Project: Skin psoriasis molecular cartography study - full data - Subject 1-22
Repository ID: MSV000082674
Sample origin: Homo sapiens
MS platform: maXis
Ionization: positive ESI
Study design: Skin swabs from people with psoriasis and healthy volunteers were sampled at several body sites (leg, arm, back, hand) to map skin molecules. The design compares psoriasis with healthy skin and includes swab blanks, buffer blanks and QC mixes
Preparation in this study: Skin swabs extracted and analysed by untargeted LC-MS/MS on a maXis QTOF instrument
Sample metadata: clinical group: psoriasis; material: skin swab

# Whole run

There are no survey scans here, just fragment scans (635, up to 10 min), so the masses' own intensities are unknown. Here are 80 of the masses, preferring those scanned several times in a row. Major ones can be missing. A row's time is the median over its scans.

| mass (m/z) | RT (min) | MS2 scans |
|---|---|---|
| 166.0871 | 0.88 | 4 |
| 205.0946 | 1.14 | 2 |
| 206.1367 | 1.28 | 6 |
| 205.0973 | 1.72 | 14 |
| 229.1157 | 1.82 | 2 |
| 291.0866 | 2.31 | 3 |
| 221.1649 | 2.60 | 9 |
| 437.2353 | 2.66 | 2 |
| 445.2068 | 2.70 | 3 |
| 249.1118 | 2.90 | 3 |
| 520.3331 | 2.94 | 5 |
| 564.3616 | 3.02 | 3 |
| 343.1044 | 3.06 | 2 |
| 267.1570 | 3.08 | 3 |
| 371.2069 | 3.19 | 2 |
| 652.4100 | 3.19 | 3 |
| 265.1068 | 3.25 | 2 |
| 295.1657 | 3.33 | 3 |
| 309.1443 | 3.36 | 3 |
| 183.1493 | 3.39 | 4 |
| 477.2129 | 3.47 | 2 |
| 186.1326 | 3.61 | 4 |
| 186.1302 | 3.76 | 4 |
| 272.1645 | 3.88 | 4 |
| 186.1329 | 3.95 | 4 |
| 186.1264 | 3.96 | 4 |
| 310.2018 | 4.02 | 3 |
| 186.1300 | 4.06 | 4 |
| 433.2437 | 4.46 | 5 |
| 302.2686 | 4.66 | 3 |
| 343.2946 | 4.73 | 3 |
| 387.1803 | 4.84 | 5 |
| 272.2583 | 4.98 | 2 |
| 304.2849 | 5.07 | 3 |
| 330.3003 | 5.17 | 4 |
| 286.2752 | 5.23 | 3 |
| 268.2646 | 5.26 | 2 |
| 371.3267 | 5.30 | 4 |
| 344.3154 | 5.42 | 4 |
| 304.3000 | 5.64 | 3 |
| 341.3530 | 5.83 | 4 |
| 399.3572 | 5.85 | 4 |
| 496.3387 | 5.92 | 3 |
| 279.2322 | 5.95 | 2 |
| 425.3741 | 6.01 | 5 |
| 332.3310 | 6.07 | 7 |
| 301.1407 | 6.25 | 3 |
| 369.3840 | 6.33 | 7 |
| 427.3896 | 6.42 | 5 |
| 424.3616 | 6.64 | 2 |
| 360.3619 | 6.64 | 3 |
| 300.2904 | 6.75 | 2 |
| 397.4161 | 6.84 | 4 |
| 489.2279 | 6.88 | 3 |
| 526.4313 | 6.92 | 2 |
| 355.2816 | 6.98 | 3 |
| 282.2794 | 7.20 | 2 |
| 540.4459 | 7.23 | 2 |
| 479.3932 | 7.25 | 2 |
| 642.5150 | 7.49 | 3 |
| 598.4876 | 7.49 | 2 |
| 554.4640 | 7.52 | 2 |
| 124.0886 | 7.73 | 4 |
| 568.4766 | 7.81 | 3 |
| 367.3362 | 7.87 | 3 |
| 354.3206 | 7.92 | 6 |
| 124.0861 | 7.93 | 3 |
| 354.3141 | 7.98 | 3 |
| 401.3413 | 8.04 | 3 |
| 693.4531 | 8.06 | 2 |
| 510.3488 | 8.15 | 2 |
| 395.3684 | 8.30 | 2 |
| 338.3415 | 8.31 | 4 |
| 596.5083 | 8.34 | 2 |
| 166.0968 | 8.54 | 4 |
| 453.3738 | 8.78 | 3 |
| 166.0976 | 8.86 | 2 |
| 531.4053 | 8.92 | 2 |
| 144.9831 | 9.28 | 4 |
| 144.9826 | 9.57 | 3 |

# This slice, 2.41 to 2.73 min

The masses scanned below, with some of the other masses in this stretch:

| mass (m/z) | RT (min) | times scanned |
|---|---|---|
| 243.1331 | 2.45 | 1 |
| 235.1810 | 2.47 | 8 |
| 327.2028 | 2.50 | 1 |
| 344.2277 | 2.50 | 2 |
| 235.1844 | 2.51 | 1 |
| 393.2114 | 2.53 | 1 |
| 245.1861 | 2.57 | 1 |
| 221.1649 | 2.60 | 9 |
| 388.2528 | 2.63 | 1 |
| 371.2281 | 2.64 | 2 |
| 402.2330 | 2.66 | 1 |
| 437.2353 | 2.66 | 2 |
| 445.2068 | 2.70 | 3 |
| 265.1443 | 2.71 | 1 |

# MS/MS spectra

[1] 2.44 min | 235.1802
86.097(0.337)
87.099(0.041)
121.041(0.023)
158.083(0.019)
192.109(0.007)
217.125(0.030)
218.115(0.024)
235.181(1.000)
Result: C14H23N2O+; most likely C14H22N2O as [M+H]+. No structure assigned. A better scan would help confirm this. (p = 0.92)

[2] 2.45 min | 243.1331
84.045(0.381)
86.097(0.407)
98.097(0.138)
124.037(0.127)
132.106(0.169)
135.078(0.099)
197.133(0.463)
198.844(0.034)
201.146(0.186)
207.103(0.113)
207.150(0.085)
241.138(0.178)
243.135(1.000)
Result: C11H19N2O4+; most likely C11H18N2O4 as [M+H]+. No structure assigned.

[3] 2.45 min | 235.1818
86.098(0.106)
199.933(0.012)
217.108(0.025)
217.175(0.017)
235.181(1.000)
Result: Best ion formula, uncertain: C14H23N2O+. A better scan would help confirm this.

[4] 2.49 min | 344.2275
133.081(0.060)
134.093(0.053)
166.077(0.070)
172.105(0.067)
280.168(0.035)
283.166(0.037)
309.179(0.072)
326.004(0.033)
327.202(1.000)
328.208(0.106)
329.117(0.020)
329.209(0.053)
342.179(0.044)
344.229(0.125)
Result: Precursor loses NH3 to 327.202. C14H30O8, seen as [M+NH4]+; assigned to heptaethylene glycol, OCCOCCOCCOCCOCCOCCOCCO. (p = 0.91). Class: Organooxygen compounds. A better scan would help confirm this.
Possible structures for C14H30O8 [M+NH4]+ (probability): 0.91 heptaethylene glycol, OCCOCCOCCOCCOCCOCCOCCO; 0.09 something else

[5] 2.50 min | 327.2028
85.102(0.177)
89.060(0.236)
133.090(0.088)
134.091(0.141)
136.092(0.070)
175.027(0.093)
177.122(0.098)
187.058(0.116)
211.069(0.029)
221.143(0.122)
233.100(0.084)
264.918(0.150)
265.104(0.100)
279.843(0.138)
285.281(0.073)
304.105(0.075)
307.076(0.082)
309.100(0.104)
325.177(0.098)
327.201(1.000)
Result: Elutes with scan 4, and together they fit one molecule, C14H30O8, as [M+NH4]+ there and [M+H]+ here. That would make the ion C14H31O8+.

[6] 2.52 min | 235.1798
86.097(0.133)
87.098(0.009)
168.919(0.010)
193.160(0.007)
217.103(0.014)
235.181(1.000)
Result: Fragments: 193.160 C13H21O+, 86.097 C5H12N+. C14H23N2O+; most likely C14H22N2O as [M+H]+. No structure assigned. (p = 0.84)

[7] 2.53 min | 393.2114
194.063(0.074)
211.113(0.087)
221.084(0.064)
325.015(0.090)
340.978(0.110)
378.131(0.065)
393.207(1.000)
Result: Best ion formula, uncertain: C16H34NaO9+. This ion alone may not settle the call.

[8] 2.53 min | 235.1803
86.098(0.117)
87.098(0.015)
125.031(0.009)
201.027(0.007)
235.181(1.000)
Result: Best ion formula, uncertain: C14H23N2O+.

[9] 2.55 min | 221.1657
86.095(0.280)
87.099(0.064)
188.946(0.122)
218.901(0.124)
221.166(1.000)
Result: Tentatively prilocaine, CCCNC(C)C(=O)Nc1ccccc1C or a related isomer (C13H20N2O, [M+H]+).

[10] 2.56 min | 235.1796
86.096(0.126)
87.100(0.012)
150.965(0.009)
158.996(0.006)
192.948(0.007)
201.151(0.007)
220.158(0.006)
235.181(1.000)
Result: C14H23N2O+; most likely C14H22N2O as [M+H]+. No structure assigned. (p = 0.79)

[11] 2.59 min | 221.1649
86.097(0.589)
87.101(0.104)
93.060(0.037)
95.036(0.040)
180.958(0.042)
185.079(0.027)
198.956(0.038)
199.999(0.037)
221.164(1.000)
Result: C13H21N2O+; most likely C13H20N2O as [M+H]+. No structure assigned. A better scan would help confirm this. (p = 0.88).
Possible structures for C13H20N2O [M+H]+ (probability): 0.14 prilocaine, CCCNC(C)C(=O)Nc1ccccc1C; 0.86 something else

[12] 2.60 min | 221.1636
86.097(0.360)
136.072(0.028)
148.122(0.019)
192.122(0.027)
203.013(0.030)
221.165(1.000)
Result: [M+H]+ of C13H20N2O, probably prilocaine, CCCNC(C)C(=O)Nc1ccccc1C. (p = 0.83). Class: Carboxylic acids and derivatives.
Possible structures for C13H20N2O [M+H]+ (probability): 0.83 prilocaine, CCCNC(C)C(=O)Nc1ccccc1C; 0.17 something else

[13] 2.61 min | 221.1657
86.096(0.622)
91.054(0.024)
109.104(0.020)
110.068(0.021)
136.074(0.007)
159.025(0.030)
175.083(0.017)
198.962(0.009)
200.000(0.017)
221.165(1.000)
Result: C13H21N2O+; most likely C13H20N2O as [M+H]+. No structure assigned. A better scan would help confirm this. (p = 0.87).
Possible structures for C13H20N2O [M+H]+ (probability): 0.14 prilocaine, CCCNC(C)C(=O)Nc1ccccc1C; 0.86 something else

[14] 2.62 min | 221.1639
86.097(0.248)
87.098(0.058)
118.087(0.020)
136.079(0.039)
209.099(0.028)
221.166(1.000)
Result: [M+H]+ of C13H20N2O, probably prilocaine, CCCNC(C)C(=O)Nc1ccccc1C. (p = 0.76). Class: Carboxylic acids and derivatives.
Possible structures for C13H20N2O [M+H]+ (probability): 0.76 prilocaine, CCCNC(C)C(=O)Nc1ccccc1C; 0.24 something else

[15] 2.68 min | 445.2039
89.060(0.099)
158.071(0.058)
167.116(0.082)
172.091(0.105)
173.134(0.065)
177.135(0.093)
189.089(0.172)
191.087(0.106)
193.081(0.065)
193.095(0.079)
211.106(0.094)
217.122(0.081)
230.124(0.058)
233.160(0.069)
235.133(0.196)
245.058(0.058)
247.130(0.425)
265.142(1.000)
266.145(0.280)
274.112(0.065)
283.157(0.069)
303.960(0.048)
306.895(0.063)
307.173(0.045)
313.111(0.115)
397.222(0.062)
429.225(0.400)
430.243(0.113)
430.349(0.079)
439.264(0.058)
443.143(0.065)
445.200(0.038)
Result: Precursor loses C6H12O6 to 265.142. C21H33O10+; most likely C21H32O10 as [M+H]+. No structure assigned. A better scan would help confirm this. (p = 0.75)

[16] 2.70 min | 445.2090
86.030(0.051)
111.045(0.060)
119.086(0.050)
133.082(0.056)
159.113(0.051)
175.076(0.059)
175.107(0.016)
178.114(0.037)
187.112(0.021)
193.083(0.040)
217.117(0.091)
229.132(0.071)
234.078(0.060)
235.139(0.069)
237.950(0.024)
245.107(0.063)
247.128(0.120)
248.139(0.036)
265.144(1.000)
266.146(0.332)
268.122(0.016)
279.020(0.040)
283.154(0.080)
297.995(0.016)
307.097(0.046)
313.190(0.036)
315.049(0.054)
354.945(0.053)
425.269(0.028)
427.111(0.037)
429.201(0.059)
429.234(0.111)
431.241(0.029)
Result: Precursor loses C6H12O6 to 265.144. Likely dihydrophaseic acid 4-O-glucoside, CC(C=CC1(O)C2(C)COC1(C)CC(OC1OC(CO)C(O)C(O)C1O)C2)=CC(=O)O or a close isomer (C21H32O10, [M+H]+). A better scan would help confirm this. (p = 0.73)

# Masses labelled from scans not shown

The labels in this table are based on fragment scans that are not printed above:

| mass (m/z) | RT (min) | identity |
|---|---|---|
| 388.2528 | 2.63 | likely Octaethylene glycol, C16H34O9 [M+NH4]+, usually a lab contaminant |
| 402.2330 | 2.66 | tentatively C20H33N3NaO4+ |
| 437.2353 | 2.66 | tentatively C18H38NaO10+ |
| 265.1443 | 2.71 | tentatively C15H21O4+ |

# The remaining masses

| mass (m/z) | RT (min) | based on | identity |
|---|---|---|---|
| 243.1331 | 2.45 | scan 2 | probably C11H18N2O4 [M+H]+ |
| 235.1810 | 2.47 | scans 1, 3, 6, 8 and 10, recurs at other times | probably C14H22N2O [M+H]+ (perhaps background, or a peak's tail) |
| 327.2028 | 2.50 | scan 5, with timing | probably [M+H]+ of the molecule that gives 344.2277 (likely heptaethylene glycol), usually a lab contaminant |
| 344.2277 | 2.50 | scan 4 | likely heptaethylene glycol, C14H30O8 [M+NH4]+, usually a lab contaminant |
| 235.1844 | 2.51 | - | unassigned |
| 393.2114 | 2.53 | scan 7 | tentatively C16H34NaO9+ |
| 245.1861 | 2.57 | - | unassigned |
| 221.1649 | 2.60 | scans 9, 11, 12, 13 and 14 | likely prilocaine, C13H20N2O [M+H]+ |
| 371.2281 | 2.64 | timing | probably [M+H]+ of the molecule that gives 388.2528 (likely Octaethylene glycol), usually a lab contaminant |
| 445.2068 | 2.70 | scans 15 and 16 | likely dihydrophaseic acid 4-O-glucoside or an isomer, C21H32O10 [M+H]+ |

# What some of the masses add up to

- At 2.50 min, 2 masses probably come from one molecule, likely heptaethylene glycol (C14H30O8), usually a lab contaminant: 344.2277 [M+NH4]+ and 327.2028 [M+H]+.
- At 2.63 min, 2 masses probably come from one molecule, likely Octaethylene glycol (C16H34O9), usually a lab contaminant: 388.2528 [M+NH4]+ and 371.2281 [M+H]+.